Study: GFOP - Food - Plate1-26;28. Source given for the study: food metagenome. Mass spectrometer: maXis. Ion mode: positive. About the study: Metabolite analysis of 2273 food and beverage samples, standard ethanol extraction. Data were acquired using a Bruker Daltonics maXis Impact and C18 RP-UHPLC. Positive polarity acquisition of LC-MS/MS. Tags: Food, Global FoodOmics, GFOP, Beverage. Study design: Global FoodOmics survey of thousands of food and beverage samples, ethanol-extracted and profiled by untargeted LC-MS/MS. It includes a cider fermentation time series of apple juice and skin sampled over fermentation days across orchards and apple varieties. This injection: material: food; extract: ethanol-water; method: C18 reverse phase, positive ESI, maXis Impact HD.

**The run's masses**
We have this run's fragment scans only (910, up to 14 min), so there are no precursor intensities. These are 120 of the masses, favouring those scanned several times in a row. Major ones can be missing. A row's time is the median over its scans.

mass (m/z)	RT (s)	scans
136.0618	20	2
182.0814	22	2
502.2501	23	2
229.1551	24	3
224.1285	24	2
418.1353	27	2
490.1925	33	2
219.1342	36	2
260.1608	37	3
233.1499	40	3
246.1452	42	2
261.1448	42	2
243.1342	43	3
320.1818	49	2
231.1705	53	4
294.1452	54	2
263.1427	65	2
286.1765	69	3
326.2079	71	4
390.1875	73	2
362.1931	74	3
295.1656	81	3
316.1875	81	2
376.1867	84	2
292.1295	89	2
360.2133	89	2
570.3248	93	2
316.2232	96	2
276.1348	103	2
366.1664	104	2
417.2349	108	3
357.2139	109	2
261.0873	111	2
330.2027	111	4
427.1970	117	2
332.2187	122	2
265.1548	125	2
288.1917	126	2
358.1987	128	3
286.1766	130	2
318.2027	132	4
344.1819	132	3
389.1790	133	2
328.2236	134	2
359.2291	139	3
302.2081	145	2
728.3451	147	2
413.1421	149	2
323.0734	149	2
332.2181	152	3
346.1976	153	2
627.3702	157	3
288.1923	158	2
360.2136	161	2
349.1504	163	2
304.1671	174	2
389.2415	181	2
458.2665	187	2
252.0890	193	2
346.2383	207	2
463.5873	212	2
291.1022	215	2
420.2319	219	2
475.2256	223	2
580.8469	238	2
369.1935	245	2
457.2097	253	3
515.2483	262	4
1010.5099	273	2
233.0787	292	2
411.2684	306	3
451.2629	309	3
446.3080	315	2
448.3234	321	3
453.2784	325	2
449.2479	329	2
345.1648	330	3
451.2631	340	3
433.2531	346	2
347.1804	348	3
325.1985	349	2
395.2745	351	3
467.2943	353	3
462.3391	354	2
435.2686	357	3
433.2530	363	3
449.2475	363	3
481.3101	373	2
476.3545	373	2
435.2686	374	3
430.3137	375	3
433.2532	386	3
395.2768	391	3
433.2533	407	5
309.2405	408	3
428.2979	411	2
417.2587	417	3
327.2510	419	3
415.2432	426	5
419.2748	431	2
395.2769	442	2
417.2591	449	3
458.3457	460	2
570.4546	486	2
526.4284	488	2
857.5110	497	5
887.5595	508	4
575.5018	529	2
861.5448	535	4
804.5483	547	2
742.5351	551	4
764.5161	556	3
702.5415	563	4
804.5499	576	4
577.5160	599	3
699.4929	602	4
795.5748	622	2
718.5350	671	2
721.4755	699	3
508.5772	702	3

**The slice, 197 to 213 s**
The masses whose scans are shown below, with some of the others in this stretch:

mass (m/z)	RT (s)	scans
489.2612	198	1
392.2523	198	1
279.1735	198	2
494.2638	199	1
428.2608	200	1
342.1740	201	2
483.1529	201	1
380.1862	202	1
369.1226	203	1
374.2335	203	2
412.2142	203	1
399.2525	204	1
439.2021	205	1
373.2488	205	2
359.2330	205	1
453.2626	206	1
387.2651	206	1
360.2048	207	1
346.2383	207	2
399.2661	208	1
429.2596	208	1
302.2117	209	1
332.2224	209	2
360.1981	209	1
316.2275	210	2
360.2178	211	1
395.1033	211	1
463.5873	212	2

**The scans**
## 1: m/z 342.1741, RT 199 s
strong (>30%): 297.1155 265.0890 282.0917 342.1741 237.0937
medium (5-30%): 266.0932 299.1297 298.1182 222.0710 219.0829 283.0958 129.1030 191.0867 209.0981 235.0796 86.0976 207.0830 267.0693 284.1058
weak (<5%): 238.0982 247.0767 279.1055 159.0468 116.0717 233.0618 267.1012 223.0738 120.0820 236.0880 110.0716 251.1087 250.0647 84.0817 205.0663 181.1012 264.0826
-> Mass differences fit C2H7N to 297.1155. By mass alone: 86.0976 C5H12N+.

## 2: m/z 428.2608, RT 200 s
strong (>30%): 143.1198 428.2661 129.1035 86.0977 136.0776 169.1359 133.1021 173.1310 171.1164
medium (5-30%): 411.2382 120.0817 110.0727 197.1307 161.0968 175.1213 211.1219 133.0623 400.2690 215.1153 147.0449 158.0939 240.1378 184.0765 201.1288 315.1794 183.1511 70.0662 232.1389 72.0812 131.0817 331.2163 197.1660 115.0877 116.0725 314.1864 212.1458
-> By mass alone: 115.0877 C5H11N2O+, 86.0977 C5H12N+, 72.0812 C4H10N+, 70.0662 C4H8N+.

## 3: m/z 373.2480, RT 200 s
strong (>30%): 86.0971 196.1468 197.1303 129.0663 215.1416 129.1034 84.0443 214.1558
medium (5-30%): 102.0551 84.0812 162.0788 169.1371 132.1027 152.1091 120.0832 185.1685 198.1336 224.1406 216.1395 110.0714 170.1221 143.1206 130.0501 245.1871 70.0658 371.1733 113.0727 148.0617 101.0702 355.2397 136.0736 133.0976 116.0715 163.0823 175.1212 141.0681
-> Likely formula C17H32N4O5 ([M+H]+, ion C17H33N4O5+).
Peaks: 245.1871 C12H25N2O3+; 216.1395 C14H18NO+; 215.1416 C15H19O+; 214.1558 C10H20N3O2+; 175.1212 C11H15N2+; 148.0617 C5H10NO4+; 141.0681 C11H9+; 133.0976 C5H13N2O2+; 132.1027 C6H14NO2+; 130.0501 C5H8NO3+; 129.1034 C6H13N2O+; 129.0663 C5H9N2O2+; 116.0715 C5H10NO2+; 110.0714 C5H8N3+; 102.0551 C4H8NO2+; 101.0702 C4H9N2O+; 86.0971 C5H12N+; 84.0812 C5H10N+; 84.0443 C4H6NO+; 70.0658 C4H8N+

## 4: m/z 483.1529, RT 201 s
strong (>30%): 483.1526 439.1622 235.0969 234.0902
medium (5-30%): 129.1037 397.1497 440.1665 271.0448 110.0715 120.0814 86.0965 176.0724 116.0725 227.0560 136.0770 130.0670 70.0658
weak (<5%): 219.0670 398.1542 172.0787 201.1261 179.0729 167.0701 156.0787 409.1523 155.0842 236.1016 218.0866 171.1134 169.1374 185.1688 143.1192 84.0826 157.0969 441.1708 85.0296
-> Mass differences fit CO2 to 439.1622, C3H2O3 to 397.1497. By mass alone: 129.1037 C6H13N2O+, 86.0965 C5H12N+, 70.0658 C4H8N+.

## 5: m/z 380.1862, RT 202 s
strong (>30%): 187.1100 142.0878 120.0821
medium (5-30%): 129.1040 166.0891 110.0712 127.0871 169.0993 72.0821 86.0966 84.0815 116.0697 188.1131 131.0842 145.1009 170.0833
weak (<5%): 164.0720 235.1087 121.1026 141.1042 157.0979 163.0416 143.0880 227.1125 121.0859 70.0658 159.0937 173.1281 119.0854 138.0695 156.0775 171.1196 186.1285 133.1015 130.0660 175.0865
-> Likely formula C18H25N3O6 ([M+H]+, ion C18H26N3O6+). A better scan would help confirm this.
Peaks: 169.0993 C13H13+; 164.0720 C9H10NO2+; 157.0979 C7H13N2O2+; 145.1009 C11H13+; 142.0878 C7H12NO2+; 131.0842 C10H11+; 127.0871 C6H11N2O+; 121.1026 C9H13+; 120.0821 C8H10N+; 116.0697 C5H10NO2+; 110.0712 C5H8N3+; 86.0966 C5H12N+; 84.0815 C5H10N+; 72.0821 C4H10N+
Chance of each structure for C18H25N3O6 [M+H]+: Asp-Val-Phe, CC(C)C(NC(=O)C(N)CC(=O)O)C(=O)NC(Cc1ccccc1)C(=O)O: 47%; none of these: 53%

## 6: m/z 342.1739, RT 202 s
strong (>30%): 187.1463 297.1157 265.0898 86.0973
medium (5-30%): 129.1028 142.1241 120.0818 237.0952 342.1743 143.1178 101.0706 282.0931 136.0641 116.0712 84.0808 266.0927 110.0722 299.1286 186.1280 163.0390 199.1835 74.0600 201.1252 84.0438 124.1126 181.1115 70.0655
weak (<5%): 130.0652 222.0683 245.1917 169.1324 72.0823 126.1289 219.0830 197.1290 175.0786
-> Ion formula probably C20H24NO4+. A better scan would help confirm this.
Peaks: 299.1286 C18H19O4+ loss of C2H5N; 201.1252 C14H17O+; 187.1463 C14H19+; 186.1280 C13H16N+; 163.0390 C9H7O3+; 142.1241 C8H16NO+; 130.0652 C9H8N+; 126.1289 C8H16N+; 124.1126 C8H14N+; 120.0818 C8H10N+; 116.0712 C5H10NO2+; 86.0973 C5H12N+; 84.0808 C5H10N+; 84.0438 C4H6NO+; 74.0600 C3H8NO+; 72.0823 C4H10N+; 70.0655 C4H8N+

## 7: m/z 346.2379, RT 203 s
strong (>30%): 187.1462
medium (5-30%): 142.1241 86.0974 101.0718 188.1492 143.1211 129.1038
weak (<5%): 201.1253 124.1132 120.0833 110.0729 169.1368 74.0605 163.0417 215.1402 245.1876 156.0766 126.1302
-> Likely formula C16H31N3O5 ([M+H]+, ion C16H32N3O5+).
Peaks: 187.1462 C14H19+; 142.1241 C8H16NO+; 129.1038 C6H13N2O+; 124.1132 C8H14N+; 101.0718 C4H9N2O+; 86.0974 C5H12N+
Chance of each structure for C16H31N3O5 [M+H]+: Thr-Ile-Leu, CCC(C)C(NC(=O)C(N)C(C)O)C(=O)NC(CC(C)C)C(=O)O: 10%; Thr-Ile-Ile, CCC(C)C(NC(=O)C(NC(=O)C(N)C(C)O)C(C)CC)C(=O)O: 8%; Thr-Leu-Ile, CCC(C)C(NC(=O)C(CC(C)C)NC(=O)C(N)C(C)O)C(=O)O: 5%; Thr-Leu-Leu, CC(C)CC(NC(=O)C(CC(C)C)NC(=O)C(N)C(C)O)C(=O)O: 4%; none of these: 73%

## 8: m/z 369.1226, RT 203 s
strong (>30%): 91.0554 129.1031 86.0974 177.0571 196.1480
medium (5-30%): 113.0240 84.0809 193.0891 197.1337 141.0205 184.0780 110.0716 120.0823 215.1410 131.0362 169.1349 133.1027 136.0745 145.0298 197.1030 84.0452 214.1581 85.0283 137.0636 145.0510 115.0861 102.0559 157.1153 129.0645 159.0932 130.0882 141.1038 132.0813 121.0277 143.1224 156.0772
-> Mass differences fit C6H8O6 to 193.0891. By mass alone: 169.1349 C9H17N2O+, 141.1038 C7H13N2O+, 115.0861 C5H11N2O+, 113.0240 C5H5O3+, 102.0559 C4H8NO2+, 86.0974 C5H12N+, 84.0809 C5H10N+, 84.0452 C4H6NO+.

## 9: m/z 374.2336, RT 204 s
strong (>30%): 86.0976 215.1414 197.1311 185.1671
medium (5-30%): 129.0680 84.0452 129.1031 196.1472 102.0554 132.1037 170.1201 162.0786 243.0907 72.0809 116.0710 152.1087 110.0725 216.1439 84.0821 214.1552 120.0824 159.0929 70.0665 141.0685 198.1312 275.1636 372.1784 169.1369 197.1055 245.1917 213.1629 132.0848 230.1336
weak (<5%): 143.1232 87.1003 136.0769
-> By mass alone: 116.0710 C5H10NO2+, 102.0554 C4H8NO2+, 86.0976 C5H12N+, 84.0821 C5H10N+, 84.0452 C4H6NO+, 72.0809 C4H10N+, 70.0665 C4H8N+.

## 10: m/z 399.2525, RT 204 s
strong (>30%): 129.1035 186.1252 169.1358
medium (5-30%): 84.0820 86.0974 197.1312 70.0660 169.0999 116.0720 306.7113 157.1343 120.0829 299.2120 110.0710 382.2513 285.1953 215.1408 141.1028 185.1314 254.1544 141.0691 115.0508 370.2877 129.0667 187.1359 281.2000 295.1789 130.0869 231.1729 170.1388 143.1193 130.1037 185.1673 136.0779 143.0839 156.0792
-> By mass alone: 143.1193 C7H15N2O+, 116.0720 C5H10NO2+, 86.0974 C5H12N+, 84.0820 C5H10N+, 70.0660 C4H8N+.

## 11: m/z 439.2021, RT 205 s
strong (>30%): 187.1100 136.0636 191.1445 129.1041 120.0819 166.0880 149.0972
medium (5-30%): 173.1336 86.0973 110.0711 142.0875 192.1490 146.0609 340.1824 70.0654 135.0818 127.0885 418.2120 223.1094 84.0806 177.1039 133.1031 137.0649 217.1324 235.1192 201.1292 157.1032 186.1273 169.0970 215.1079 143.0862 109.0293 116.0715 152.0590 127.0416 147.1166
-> By mass alone: 116.0715 C5H10NO2+, 86.0973 C5H12N+, 84.0806 C5H10N+, 70.0654 C4H8N+. Tentative formulas, best first: C28H27N2O3+ 0.12.

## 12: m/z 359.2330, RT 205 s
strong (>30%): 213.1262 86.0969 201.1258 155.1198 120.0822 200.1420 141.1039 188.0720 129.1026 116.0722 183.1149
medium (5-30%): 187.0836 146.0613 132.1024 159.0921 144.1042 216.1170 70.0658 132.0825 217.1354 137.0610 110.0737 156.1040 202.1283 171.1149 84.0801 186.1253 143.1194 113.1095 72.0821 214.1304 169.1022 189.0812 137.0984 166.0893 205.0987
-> Likely formula C16H30N4O5 ([M+H]+, ion C16H31N4O5+). A better scan would help confirm this.
Peaks: 217.1354 C13H17N2O+; 201.1258 C14H17O+; 200.1420 C14H18N+; 188.0720 C11H10NO2+; 183.1149 C14H15+; 171.1149 C13H15+; 169.1022 C13H13+; 159.0921 C10H11N2+; 146.0613 C9H8NO+; 143.1194 C7H15N2O+; 137.0610 C8H9O2+; 132.1024 C6H14NO2+; 129.1026 C6H13N2O+; 120.0822 C8H10N+; 116.0722 C5H10NO2+; 86.0969 C5H12N+; 84.0801 C5H10N+; 72.0821 C4H10N+; 70.0658 C4H8N+
Chance of each structure for C16H30N4O5 [M+H]+: Asn-Leu-Leu, CC(C)CC(NC(=O)C(CC(C)C)NC(=O)C(N)CC(N)=O)C(=O)O: 21%; none of these: 79%

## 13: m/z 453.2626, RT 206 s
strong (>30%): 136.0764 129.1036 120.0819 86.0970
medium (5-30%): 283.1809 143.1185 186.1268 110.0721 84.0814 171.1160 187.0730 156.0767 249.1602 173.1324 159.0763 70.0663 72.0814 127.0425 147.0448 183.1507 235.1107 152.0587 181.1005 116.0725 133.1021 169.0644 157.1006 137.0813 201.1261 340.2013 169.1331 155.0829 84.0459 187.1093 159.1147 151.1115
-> By mass alone: 129.1036 C6H13N2O+, 86.0970 C5H12N+, 84.0814 C5H10N+, 84.0459 C4H6NO+, 72.0814 C4H10N+, 70.0663 C4H8N+.

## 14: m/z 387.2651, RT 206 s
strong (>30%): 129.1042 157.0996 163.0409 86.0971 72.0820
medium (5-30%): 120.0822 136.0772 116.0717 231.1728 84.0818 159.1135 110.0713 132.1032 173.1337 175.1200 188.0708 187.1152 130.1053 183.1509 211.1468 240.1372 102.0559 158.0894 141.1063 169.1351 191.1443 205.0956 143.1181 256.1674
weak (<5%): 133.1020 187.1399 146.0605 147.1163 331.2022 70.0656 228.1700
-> Ion formula probably C18H35N4O5+. Another ion of the same compound would help confirm this.
Peaks: 240.1372 C16H18NO+; 231.1728 C16H23O+; 228.1700 C11H22N3O2+; 211.1468 C16H19+; 205.0956 C11H13N2O2+; 191.1443 C13H19O+; 188.0708 C11H10NO2+; 183.1509 C10H19N2O+; 173.1337 C13H17+; 169.1351 C9H17N2O+; 159.1135 C7H15N2O2+; 157.0996 C12H13+; 147.1163 C11H15+; 146.0605 C9H8NO+; 143.1181 C7H15N2O+; 136.0772 C8H10NO+; 133.1020 C10H13+; 132.1032 C6H14NO2+; 120.0822 C8H10N+; 116.0717 C5H10NO2+; 110.0713 C5H8N3+; 102.0559 C4H8NO2+; 86.0971 C5H12N+; 84.0818 C5H10N+; 72.0820 C4H10N+; 70.0656 C4H8N+

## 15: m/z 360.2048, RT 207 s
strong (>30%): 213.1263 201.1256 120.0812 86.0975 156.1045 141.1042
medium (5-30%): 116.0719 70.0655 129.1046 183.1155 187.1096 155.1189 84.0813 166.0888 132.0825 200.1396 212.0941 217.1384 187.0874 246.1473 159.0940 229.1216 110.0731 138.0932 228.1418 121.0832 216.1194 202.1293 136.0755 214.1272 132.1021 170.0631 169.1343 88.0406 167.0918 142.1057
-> Ion formula probably C17H30NO7+. This spectrum alone may not be enough to confirm it.
Peaks: 246.1473 C15H20NO2+; 229.1216 C15H17O2+; 213.1263 C15H17O+; 201.1256 C14H17O+; 187.1096 C13H15O+; 183.1155 C14H15+; 136.0755 C8H10NO+; 132.1021 C6H14NO2+; 120.0812 C8H10N+; 116.0719 C5H10NO2+; 88.0406 C3H6NO2+; 86.0975 C5H12N+; 84.0813 C5H10N+; 70.0655 C4H8N+

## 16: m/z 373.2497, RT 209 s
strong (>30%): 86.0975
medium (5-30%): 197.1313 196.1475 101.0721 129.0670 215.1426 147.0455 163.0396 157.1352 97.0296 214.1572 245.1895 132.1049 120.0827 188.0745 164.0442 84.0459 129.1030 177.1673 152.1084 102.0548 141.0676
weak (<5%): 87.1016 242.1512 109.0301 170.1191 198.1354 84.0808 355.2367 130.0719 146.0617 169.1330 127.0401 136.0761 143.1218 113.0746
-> Likely formula C17H32N4O5 ([M+H]+, ion C17H33N4O5+).
Peaks: 215.1426 C15H19O+; 214.1572 C15H20N+; 197.1313 C15H17+; 170.1191 C9H16NO2+; 164.0442 C7H6N3O2+; 163.0396 C9H7O3+; 152.1084 C9H14NO+; 147.0455 C9H7O2+; 129.1030 C6H13N2O+; 129.0670 C5H9N2O2+; 109.0301 C6H5O2+; 102.0548 C4H8NO2+; 101.0721 C4H9N2O+; 97.0296 C5H5O2+; 86.0975 C5H12N+; 84.0459 C4H6NO+

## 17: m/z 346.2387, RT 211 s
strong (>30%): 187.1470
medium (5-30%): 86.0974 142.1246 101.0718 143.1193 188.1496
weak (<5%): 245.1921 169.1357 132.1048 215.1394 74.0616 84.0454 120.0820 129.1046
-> Likely formula C16H31N3O5 ([M+H]+, ion C16H32N3O5+). Class: Polypeptides.
Peaks: 187.1470 C14H19+; 143.1193 C7H15N2O+; 101.0718 C4H9N2O+; 86.0974 C5H12N+
Chance of each structure for C16H31N3O5 [M+H]+: Thr-Ile-Leu, CCC(C)C(NC(=O)C(N)C(C)O)C(=O)NC(CC(C)C)C(=O)O: 10%; Thr-Ile-Ile, CCC(C)C(NC(=O)C(NC(=O)C(N)C(C)O)C(C)CC)C(=O)O: 8%; Thr-Leu-Ile, CCC(C)C(NC(=O)C(CC(C)C)NC(=O)C(N)C(C)O)C(=O)O: 5%; Thr-Leu-Leu, CC(C)CC(NC(=O)C(CC(C)C)NC(=O)C(N)C(C)O)C(=O)O: 4%; none of these: 73%

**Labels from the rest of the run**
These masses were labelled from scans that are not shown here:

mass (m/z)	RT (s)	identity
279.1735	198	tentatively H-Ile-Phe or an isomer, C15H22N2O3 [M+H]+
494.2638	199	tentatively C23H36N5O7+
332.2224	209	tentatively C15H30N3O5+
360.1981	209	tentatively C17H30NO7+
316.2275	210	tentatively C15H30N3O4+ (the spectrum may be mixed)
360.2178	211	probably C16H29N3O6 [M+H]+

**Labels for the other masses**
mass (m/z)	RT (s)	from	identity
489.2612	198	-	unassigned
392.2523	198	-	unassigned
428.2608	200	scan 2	unassigned
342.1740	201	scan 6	tentatively C20H24NO4+
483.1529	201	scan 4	unassigned
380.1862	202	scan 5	probably C18H25N3O6 [M+H]+
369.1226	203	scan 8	unassigned
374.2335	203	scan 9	unassigned
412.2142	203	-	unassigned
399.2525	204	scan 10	unassigned
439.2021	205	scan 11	unassigned
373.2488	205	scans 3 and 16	probably C17H32N4O5 [M+H]+
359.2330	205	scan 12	probably C16H30N4O5 [M+H]+
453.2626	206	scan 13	unassigned
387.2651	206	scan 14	tentatively C18H35N4O5+
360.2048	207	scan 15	tentatively C17H30NO7+
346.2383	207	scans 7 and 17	probably C16H31N3O5 [M+H]+
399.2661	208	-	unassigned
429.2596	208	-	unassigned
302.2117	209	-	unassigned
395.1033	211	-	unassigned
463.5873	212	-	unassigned